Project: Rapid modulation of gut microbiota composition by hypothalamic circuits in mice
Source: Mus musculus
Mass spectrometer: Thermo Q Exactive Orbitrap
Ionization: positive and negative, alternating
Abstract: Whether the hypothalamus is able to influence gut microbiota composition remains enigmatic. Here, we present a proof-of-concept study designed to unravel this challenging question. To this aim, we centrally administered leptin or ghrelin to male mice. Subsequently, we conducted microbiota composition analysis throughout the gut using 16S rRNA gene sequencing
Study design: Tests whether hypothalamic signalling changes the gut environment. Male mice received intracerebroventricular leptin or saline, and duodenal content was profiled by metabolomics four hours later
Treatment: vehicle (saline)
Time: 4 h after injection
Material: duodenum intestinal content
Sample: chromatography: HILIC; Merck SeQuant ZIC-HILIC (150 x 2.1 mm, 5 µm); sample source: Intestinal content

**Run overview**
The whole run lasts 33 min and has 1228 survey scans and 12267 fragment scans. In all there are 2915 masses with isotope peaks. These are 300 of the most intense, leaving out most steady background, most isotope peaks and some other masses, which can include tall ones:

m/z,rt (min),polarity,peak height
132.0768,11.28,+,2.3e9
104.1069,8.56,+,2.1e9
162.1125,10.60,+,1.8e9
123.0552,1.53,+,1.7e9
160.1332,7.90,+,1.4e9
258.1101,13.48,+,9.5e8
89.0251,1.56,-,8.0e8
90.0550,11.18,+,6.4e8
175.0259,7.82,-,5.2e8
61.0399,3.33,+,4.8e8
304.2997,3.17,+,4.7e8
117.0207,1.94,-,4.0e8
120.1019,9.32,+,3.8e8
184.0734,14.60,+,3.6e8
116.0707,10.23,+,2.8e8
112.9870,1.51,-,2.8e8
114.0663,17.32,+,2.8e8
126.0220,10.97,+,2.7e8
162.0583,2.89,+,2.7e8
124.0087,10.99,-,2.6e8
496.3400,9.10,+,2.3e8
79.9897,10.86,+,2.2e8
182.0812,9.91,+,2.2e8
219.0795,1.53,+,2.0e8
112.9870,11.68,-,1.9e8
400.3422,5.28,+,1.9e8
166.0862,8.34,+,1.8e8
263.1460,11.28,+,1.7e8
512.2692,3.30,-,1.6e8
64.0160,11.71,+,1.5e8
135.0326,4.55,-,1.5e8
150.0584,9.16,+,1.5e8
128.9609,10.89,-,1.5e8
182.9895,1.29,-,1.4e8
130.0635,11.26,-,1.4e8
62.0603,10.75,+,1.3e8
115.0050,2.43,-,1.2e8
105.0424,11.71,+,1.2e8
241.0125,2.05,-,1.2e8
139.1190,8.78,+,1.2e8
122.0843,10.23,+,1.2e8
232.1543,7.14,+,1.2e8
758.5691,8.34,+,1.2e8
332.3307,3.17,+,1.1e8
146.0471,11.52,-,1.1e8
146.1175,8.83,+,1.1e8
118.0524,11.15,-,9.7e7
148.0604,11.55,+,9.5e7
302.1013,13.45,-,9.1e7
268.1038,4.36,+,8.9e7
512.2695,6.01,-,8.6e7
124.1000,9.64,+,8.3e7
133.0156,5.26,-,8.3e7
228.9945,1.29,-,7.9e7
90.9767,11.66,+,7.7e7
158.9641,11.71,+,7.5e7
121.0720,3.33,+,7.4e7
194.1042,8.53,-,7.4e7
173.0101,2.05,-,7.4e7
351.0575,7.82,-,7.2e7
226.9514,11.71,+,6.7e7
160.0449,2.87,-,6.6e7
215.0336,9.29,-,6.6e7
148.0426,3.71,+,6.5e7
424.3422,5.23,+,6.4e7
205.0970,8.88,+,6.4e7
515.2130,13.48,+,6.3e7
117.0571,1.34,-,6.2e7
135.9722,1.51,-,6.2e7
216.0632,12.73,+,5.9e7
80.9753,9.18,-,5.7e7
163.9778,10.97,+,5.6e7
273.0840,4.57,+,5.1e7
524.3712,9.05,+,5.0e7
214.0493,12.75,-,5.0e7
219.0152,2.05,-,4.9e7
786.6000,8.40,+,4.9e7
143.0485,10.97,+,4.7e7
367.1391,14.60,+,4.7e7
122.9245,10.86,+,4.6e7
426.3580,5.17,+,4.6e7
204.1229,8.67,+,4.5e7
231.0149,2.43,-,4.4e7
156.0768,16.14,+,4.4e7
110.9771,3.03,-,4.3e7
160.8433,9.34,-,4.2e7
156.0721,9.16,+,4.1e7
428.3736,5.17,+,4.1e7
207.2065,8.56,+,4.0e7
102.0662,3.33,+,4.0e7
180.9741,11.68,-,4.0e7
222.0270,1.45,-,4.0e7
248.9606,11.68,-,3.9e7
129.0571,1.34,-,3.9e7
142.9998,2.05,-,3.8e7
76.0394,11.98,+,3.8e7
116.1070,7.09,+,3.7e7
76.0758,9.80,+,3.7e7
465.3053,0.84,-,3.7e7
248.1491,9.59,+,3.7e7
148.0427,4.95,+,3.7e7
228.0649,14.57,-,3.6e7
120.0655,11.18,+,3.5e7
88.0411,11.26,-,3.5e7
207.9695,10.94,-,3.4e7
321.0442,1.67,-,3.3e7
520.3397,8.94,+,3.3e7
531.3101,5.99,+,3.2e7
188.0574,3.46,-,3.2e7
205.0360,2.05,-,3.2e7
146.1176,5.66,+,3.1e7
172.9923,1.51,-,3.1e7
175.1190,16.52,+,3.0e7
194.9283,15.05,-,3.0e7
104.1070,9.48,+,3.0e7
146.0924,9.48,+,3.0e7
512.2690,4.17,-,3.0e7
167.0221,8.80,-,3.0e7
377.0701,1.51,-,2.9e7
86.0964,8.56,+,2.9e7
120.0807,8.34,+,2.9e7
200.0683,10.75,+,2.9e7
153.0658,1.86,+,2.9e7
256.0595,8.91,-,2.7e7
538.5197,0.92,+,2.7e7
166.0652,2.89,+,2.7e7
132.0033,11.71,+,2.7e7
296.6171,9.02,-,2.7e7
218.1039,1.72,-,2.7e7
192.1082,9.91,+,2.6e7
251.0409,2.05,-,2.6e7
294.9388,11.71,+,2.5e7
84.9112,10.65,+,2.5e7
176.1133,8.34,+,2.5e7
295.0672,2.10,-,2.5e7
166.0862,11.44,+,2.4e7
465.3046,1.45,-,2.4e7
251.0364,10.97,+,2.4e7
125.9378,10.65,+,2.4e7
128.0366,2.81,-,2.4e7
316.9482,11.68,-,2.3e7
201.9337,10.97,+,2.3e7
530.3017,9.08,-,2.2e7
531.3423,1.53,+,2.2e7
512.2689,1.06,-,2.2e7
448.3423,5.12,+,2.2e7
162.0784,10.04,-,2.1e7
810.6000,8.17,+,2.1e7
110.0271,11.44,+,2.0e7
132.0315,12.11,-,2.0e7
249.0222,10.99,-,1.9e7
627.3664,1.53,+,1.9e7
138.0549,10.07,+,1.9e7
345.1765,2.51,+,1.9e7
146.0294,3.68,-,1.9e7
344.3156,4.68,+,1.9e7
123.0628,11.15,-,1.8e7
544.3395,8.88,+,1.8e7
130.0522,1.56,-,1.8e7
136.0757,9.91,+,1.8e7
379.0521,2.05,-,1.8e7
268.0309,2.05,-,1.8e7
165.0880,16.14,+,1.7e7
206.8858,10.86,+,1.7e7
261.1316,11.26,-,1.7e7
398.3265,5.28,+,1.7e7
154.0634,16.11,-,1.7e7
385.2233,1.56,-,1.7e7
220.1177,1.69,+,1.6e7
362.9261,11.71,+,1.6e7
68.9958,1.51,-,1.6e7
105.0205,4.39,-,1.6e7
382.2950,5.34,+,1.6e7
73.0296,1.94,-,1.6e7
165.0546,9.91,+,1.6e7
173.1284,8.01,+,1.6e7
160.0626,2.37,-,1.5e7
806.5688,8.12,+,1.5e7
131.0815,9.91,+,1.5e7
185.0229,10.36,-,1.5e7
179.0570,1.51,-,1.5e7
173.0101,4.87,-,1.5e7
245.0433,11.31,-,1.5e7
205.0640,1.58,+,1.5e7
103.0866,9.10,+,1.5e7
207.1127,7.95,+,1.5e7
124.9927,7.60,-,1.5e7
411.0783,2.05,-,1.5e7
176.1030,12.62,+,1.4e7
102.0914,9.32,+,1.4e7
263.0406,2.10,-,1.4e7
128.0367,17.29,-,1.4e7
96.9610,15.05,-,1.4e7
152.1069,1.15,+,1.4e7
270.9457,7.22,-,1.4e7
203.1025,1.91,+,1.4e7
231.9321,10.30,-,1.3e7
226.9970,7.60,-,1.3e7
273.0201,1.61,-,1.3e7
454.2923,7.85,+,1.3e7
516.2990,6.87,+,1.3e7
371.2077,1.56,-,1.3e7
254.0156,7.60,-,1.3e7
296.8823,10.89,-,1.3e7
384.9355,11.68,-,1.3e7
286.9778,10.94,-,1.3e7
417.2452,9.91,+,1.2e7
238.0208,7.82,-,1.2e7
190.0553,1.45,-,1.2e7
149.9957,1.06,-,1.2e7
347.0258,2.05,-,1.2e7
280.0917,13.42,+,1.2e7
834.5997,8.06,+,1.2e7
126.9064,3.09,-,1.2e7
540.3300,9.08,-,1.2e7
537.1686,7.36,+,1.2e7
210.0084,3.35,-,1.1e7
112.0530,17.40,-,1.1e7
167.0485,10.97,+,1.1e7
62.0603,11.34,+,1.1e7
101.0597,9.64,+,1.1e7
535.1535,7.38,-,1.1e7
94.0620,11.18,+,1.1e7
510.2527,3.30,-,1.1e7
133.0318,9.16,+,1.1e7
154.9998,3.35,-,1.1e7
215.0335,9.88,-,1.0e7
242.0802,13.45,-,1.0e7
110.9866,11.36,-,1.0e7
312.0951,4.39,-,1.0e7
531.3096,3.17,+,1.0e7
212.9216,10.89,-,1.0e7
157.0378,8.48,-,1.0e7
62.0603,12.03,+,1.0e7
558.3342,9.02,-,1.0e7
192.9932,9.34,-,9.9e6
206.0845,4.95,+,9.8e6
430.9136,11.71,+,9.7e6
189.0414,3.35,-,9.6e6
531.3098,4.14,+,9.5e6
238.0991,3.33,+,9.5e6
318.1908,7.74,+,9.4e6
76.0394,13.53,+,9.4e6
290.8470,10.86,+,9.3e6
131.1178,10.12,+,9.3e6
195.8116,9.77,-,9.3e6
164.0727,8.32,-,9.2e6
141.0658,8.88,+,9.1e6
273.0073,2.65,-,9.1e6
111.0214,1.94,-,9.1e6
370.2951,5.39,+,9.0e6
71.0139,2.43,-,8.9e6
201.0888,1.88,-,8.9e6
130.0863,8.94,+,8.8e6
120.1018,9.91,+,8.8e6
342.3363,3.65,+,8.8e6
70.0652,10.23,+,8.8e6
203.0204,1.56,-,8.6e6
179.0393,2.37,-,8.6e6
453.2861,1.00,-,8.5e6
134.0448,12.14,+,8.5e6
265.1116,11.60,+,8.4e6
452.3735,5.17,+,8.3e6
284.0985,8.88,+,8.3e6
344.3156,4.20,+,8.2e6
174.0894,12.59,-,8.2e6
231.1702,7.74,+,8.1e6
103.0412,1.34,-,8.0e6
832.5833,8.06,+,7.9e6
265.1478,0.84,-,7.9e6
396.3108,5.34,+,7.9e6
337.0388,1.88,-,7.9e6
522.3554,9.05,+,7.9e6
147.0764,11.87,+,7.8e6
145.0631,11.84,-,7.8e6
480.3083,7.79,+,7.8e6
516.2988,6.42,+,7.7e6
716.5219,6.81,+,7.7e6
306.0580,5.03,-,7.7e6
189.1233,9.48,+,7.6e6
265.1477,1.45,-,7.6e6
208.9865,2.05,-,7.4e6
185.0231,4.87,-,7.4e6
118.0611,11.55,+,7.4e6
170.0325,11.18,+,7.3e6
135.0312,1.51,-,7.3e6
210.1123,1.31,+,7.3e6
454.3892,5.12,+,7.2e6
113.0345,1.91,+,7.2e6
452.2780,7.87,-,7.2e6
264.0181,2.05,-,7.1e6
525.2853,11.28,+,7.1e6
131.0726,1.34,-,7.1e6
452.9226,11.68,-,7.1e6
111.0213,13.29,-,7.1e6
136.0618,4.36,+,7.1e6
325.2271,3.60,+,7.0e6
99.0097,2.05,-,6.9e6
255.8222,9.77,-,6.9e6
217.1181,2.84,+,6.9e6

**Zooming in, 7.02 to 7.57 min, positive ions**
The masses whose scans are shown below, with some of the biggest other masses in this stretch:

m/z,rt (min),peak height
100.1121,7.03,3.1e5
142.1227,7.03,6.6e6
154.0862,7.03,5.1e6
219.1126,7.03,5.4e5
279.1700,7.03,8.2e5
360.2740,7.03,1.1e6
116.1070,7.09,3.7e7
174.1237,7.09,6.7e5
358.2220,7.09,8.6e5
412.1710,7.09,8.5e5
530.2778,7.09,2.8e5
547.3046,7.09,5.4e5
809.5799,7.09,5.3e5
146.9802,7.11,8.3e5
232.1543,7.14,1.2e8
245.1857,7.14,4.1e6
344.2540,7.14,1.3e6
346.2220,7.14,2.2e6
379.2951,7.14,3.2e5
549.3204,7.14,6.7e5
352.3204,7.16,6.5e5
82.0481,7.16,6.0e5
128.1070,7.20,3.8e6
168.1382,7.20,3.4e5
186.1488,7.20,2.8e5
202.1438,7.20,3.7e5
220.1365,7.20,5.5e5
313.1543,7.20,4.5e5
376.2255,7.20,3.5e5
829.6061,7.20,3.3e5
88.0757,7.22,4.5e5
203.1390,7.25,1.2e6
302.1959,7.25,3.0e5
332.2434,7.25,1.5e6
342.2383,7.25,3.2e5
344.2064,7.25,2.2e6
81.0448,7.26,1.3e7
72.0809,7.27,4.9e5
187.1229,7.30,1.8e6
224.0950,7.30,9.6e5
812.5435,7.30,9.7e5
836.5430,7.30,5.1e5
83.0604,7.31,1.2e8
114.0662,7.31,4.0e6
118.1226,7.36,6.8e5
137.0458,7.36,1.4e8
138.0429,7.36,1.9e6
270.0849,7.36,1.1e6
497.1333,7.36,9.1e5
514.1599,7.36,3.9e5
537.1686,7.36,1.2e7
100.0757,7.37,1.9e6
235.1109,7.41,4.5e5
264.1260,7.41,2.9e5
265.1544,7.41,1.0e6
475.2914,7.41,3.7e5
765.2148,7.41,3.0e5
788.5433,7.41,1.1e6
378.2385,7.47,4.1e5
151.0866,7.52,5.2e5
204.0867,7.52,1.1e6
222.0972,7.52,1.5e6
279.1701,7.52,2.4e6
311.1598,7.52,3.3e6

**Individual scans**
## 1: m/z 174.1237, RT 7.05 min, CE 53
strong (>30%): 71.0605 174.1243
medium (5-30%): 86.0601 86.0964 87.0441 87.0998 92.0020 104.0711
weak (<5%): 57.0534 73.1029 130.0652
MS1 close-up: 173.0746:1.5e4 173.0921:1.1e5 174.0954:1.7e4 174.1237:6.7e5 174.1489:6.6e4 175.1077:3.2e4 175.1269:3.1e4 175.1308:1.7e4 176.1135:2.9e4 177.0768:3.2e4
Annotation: Fragments: 87.0441 C4H7O2+, 86.0964 C5H12N+, 86.0601 C4H8NO+, 71.0605 C3H7N2+. Likely formula C7H15N3O2 ([M+H]+, ion C7H16N3O2+). Confidence 0.85. Class: Carboxylic acids and derivatives.

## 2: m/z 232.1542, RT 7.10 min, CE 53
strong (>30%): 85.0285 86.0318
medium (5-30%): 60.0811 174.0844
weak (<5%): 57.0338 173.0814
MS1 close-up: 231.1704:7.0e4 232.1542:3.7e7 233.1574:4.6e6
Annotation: Peaks explained: 85.0285 C4H5O2+, 60.0811 C3H10N+, 57.0338 C3H5O+. [M+H]+ of CAR 4:0, C11H21NO4; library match, given at the level the spectrum supports. Compound class: acylcarnitine.

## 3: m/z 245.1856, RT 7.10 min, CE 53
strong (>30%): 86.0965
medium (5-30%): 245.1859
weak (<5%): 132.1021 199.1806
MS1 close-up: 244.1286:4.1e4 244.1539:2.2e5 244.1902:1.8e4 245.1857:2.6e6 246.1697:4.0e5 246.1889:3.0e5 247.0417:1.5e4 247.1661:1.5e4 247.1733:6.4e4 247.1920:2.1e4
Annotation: Likely formula C12H24N2O3 ([M+H]+, ion C12H25N2O3+). Confidence 1.00. Class: Carboxylic acids and derivatives.
Candidates for C12H24N2O3 [M+H]+, with the chance of each:
- Isoleucylisoleucine, CCC(C)C(N)C(=O)NC(C(=O)O)C(C)CC: 6%
- Leucylleucine, CC(C)CC(N)C(=O)NC(CC(C)C)C(=O)O: 5%
- H-Leu-Ile-OH, CCC(C)C(NC(=O)C(N)CC(C)C)C(=O)O: 5%
- H-Ile-Leu-OH, CCC(C)C(N)C(=O)NC(CC(C)C)C(=O)O: 4%
- none of these: 80%

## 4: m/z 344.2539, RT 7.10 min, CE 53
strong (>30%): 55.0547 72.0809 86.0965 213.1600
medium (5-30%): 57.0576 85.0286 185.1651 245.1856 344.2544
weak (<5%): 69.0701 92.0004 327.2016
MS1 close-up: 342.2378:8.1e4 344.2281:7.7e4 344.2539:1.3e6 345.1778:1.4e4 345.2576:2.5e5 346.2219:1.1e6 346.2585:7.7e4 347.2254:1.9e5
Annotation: Fragment formulas: 86.0965 C5H12N+, 72.0809 C4H10N+. [M+H]+ of C17H33N3O4; a weak lead is Val-Ile-Ile, CCC(C)C(NC(=O)C(NC(=O)C(N)C(C)C)C(C)CC)C(=O)O or something close to it. Confidence 0.51. Class: Polypeptides.

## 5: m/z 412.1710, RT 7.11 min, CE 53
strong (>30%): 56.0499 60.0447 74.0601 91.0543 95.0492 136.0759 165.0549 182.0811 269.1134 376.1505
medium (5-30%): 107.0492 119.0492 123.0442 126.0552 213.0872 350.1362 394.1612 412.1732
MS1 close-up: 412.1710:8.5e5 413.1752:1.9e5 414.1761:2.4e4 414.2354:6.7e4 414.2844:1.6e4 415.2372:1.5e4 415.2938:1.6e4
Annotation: Fragment formulas: 269.1134 C12H17N2O5+, 91.0543 C7H7+, 74.0601 C3H8NO+, 60.0447 C2H6NO+. Likely formula C18H25N3O8 ([M+H]+, ion C18H26N3O8+). Confidence 0.99. Class: Polypeptides.
Candidates for C18H25N3O8 [M+H]+, with the chance of each:
- CC(=O)NC(C(=O)NC(CO)C(=O)NC(Cc1ccc(O)cc1)C(=O)O)C(C)O (in silico): 21%
- none of these: 79%

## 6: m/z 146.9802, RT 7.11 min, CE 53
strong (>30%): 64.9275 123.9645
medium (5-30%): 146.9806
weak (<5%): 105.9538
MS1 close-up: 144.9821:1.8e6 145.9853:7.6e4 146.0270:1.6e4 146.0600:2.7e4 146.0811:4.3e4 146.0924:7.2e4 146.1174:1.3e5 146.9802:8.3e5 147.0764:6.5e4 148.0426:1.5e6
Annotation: Likely inorganic or metal-containing ion. Confidence 0.80.

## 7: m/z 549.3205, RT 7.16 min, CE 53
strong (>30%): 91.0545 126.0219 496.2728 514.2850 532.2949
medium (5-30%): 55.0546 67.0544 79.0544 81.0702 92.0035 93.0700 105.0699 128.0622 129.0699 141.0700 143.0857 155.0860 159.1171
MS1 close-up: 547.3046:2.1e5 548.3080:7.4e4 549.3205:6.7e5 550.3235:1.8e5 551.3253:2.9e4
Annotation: Tentative composition C26H49N2O8S+. This ion alone may not settle the call. Confidence 0.65.

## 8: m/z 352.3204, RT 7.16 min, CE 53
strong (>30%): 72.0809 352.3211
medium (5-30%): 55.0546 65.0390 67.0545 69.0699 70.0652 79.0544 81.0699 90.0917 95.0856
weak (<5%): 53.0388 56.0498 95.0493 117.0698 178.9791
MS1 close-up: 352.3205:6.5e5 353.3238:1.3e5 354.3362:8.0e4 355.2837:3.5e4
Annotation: Assigned product ions: 90.0917 C4H12NO+, 81.0699 C6H9+, 72.0809 C4H10N+, 67.0545 C5H7+. [M+H]+ of C22H41NO2; a weak lead is 2-(dimethylamino)ethyl (9Z,12Z)-octadeca-9,12-dienoate, CCCCCC=CCC=CCCCCCCCC(=O)OCCN(C)C or something close to it. Confidence 0.55. Class: Fatty Acyls.

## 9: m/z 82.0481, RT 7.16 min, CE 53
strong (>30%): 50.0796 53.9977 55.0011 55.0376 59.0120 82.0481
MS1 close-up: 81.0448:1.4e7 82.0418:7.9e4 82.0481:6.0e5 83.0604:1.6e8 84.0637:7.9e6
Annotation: Ion formula C4H5N2+; adduct and structure open. The selected precursor is its M+1 isotope peak.

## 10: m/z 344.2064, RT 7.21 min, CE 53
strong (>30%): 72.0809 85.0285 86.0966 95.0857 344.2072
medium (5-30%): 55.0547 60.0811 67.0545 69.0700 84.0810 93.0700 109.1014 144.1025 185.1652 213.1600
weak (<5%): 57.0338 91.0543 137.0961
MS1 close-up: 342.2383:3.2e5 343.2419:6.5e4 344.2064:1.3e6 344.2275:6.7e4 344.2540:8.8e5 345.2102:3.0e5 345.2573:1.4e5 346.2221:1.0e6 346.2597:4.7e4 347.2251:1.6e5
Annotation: Assigned ions: 95.0857 C7H11+, 86.0966 C5H12N+, 85.0285 C4H5O2+, 72.0809 C4H10N+, 67.0545 C5H7+, 55.0547 C4H7+. CAR 10:2;O2, C17H29NO6, [M+H]+; acylcarnitine by its class-specific fragments.

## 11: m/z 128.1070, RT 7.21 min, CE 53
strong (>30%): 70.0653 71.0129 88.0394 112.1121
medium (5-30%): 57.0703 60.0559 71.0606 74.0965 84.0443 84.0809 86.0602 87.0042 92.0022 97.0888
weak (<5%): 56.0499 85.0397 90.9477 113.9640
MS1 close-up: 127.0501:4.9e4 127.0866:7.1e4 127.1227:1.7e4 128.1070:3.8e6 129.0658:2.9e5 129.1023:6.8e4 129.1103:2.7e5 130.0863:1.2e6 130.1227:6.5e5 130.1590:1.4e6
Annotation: Assigned ions: 84.0809 C5H10N+, 70.0653 C4H8N+. Ion formula C7H14NO+; adduct and structure open.

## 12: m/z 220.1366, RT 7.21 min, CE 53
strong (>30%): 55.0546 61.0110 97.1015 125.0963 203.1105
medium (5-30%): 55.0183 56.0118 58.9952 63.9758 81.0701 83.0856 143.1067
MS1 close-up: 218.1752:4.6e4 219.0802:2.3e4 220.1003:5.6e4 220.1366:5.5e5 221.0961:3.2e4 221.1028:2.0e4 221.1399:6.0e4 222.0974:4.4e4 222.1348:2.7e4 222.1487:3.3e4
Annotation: Fragment formulas: 203.1105 C10H19O2S+, 55.0546 C4H7+. Ion formula C10H22NO2S+; adduct and structure open. Confidence 0.96.

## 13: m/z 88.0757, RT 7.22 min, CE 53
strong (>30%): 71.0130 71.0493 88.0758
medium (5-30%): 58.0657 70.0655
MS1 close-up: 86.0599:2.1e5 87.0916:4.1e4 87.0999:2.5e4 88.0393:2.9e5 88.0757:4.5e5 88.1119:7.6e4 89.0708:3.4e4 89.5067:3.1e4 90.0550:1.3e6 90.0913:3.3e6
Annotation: Assigned product ions: 71.0493 C4H7O+, 70.0655 C4H8N+, 58.0657 C3H8N+. Likely formula C4H9NO ([M+H]+, ion C4H10NO+). Confidence 0.84.

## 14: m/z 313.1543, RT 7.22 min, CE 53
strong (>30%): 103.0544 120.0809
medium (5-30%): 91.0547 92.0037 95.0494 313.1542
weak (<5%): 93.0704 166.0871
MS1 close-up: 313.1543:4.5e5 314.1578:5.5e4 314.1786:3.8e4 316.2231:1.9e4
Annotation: Diagnostic: 120.0809 phenylalanine immonium, 91.0547 benzyl/tropylium. Level 2: Phe-Phe | C18H20N2O3 | [M+H]+ | NC(Cc1ccccc1)C(=O)NC(Cc1ccccc1)C(=O)O Stereochemistry is not determined. Class: Carboxylic acids and derivatives.

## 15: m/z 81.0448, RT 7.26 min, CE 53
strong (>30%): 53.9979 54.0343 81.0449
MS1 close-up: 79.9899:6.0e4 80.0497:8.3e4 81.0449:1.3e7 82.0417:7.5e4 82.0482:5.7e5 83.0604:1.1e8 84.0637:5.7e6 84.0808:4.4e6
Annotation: Likely formula C4H4N2 ([M+H]+, ion C4H5N2+). Confidence 0.87.
Candidates, with the chance of each:
- Pyrimidine, c1cncnc1 as [M+H]+: 34%
- 1H-imidazol-5-ylmethanol, OCc1cnc[nH]1 as [M+H-H2O]+: 7%
- Pyrazine, c1cnccn1 as [M+H]+: 3%
- none of these: 56%

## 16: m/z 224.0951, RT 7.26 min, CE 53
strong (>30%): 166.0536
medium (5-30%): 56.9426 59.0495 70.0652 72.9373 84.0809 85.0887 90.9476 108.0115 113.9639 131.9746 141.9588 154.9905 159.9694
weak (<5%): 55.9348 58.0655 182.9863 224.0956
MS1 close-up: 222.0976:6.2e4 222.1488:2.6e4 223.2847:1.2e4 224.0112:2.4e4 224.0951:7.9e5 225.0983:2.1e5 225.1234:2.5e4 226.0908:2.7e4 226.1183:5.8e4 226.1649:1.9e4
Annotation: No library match. No formula scored well. Low-mass fragments fit 84.0809 C5H10N+, 70.0652 C4H8N+, 59.0495 C3H7O+.

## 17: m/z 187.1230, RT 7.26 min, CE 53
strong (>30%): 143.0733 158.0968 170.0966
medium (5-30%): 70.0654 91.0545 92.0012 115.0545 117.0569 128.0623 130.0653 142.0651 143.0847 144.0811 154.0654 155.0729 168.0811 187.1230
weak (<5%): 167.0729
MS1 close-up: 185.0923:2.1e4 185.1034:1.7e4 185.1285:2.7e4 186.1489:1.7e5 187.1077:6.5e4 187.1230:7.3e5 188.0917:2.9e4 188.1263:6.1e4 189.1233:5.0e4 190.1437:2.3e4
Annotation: Assigned ions: 170.0966 C12H12N+, 158.0968 C11H12N+. Tentatively Tetrahydroharman, CC1NCCc2c1[nH]c1ccccc21 (C12H14N2, [M+H]+). Confidence 0.61.
Candidates for C12H14N2 [M+H]+, with the chance of each:
- Tetrahydroharman, CC1NCCc2c1[nH]c1ccccc21: 61%
- 1-methyl-2,3,4,5-tetrahydro-1H-pyrido[4,3-b]indole, CC1NCCc2[nH]c3ccccc3c21: 6%
- none of these: 33%

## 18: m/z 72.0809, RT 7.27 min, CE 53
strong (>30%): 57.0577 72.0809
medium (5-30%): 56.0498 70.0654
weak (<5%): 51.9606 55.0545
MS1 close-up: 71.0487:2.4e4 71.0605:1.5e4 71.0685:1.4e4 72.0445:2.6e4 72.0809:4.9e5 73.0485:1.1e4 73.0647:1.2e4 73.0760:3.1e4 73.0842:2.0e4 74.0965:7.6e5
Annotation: Fragment formulas: 56.0498 C3H6N+, 55.0545 C4H7+. Ion formula C4H10N+; adduct and structure open. Confidence 1.00.

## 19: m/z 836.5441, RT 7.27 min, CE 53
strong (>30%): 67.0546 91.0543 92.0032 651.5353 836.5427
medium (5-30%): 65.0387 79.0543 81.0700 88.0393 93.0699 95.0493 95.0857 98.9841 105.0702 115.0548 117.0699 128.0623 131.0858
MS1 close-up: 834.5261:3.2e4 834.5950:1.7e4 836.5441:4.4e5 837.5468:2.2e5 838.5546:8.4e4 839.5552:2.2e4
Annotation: Peaks explained: 651.5353 C43H71O4+, 91.0543 C7H7+, 67.0546 C5H7+. PS 40:6, C46H78NO10P, [M+H]+; phosphatidylserine by its class-specific fragments. Only the total of carbons and double bonds is known.

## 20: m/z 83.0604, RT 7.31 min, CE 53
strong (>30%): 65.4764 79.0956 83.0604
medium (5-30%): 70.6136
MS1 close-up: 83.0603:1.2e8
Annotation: Ion formula C4H7N2+; adduct and structure open. This scan alone may not settle the call. Some main peaks are unassigned, so the spectrum may be mixed.

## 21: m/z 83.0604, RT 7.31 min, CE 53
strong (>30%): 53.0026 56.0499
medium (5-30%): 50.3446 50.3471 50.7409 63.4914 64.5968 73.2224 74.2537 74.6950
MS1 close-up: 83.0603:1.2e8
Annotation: Likely formula C4H6N2 ([M+H]+, ion C4H7N2+). Some main peaks are unassigned, so the spectrum may be mixed.

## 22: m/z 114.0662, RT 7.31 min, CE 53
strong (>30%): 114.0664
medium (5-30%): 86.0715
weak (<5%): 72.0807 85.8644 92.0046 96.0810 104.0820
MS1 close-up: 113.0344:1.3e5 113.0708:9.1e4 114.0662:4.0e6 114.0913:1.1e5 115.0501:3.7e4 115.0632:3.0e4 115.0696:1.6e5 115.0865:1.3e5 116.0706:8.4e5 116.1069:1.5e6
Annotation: Ion formula C4H8N3O+; adduct and structure open. This scan alone may not settle the call.

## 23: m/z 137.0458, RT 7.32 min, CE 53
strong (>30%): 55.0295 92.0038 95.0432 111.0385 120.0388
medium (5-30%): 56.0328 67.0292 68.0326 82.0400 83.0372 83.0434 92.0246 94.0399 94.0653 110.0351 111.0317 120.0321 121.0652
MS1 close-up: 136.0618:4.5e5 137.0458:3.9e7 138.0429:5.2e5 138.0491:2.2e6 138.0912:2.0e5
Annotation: Assigned product ions: 110.0351 C4H4N3O+, 94.0399 C4H4N3+, 82.0400 C3H4N3+, 55.0295 C2H3N2+. Likely formula C5H4N4O ([M+H]+, ion C5H5N4O+). Some main peaks are unassigned, so the spectrum may be mixed.

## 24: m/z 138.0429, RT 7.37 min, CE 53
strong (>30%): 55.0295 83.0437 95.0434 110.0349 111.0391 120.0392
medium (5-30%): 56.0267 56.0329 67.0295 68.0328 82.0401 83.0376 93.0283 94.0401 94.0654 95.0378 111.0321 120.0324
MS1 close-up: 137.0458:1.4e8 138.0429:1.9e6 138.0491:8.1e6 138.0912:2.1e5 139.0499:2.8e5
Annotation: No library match. No formula scored well. Low-mass fragments fit 110.0349 C4H4N3O+, 94.0401 C4H4N3+, 82.0401 C3H4N3+, 67.0295 C3H3N2+, 55.0295 C2H3N2+. The spectrum may be mixed.

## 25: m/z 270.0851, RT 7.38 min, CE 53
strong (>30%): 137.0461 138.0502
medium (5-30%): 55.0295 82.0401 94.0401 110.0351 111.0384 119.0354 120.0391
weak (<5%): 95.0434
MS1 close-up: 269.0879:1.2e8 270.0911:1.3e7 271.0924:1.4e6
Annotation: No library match. No formula scored well. Low-mass fragments fit 137.0461 C5H5N4O+, 119.0354 C5H3N4+, 110.0351 C4H4N3O+, 94.0401 C4H4N3+, 55.0295 C2H3N2+. The spectrum may be mixed.

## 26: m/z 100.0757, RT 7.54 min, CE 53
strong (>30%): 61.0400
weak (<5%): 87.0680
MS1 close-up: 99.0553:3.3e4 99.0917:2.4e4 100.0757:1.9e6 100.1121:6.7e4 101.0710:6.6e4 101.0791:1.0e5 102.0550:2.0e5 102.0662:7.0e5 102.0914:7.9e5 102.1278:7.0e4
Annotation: Tentative composition C5H10NO+. Some main peaks are unassigned, so the spectrum may be mixed.

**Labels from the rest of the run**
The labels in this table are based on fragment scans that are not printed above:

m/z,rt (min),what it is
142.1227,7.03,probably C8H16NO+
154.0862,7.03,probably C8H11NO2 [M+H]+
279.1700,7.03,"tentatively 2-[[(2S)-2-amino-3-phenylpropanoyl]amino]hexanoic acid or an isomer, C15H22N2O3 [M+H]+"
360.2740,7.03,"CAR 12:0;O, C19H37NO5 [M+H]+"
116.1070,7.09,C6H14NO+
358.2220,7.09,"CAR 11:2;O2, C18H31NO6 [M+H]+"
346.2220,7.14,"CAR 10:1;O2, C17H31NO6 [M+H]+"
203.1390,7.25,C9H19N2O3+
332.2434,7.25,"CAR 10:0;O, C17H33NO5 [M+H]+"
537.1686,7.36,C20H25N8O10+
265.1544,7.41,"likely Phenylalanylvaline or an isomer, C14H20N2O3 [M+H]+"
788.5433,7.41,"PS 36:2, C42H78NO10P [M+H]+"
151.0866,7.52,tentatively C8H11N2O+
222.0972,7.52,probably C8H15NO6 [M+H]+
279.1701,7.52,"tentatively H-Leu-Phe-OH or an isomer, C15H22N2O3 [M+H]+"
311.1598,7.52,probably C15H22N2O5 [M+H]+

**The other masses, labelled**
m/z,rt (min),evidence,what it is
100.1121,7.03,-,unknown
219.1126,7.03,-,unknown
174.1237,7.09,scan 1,probably C7H15N3O2 [M+H]+
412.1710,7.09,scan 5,probably C18H25N3O8 [M+H]+
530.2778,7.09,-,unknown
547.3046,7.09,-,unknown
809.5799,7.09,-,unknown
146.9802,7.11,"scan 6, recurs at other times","probably an inorganic or metal-containing ion (perhaps background, or a peak's tail)"
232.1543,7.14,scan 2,"putatively CAR 4:0, C11H21NO4 [M+H]+"
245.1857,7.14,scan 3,probably C12H24N2O3 [M+H]+
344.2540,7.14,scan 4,"tentatively Val-Ile-Ile or an isomer, C17H33N3O4 [M+H]+"
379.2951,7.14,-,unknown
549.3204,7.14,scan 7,tentatively C26H49N2O8S+
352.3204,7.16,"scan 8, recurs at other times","tentatively 2-(dimethylamino)ethyl (9Z,12Z)-octadeca-9,12-dienoate or an isomer, C22H41NO2 [M+H]+ (perhaps background, or a peak's tail)"
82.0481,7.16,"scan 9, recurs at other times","perhaps an isotope peak of C4H5N2+ (perhaps background, or a peak's tail)"
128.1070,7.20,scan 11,probably C7H14NO+
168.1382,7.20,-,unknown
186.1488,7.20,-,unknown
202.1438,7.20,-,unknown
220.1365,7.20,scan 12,C10H22NO2S+
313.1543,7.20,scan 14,"putatively Phe-Phe, C18H20N2O3 [M+H]+"
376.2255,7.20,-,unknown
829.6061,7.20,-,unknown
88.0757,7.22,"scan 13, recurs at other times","probably C4H9NO [M+H]+ (perhaps background, or a peak's tail)"
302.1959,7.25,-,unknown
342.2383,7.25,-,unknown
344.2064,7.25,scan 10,"CAR 10:2;O2, C17H29NO6 [M+H]+"
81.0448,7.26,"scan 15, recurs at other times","probably C4H4N2 [M+H]+ (perhaps background, or a peak's tail)"
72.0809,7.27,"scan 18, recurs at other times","C4H10N+ (perhaps background, or a peak's tail)"
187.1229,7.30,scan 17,"tentatively Tetrahydroharman, C12H14N2 [M+H]+"
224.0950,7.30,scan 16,unknown
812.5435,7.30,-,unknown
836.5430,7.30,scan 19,"PS 40:6, C46H78NO10P [M+H]+"
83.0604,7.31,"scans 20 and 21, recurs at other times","probably C4H6N2 [M+H]+ (the spectrum may be mixed) (perhaps background, or a peak's tail)"
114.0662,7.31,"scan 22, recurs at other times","probably C4H8N3O+ (perhaps background, or a peak's tail)"
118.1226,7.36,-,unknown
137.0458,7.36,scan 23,probably C5H4N4O [M+H]+ (the spectrum may be mixed)
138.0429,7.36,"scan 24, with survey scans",probably an isotope peak of 137.0458
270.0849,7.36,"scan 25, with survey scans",probably an isotope peak of 269.0879
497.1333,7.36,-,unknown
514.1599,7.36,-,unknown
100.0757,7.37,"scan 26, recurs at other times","tentatively C5H10NO+ (the spectrum may be mixed) (perhaps background, or a peak's tail)"
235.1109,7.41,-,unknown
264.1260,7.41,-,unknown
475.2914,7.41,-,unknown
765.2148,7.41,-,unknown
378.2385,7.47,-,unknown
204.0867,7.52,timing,probably [M+H-H2O]+ of the molecule that gives 222.0972 (C8H15NO6)

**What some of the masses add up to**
- At 7.52 min, 2 masses probably come from one molecule, C8H15NO6: 222.0972 [M+H]+ and 204.0867 [M+H-H2O]+.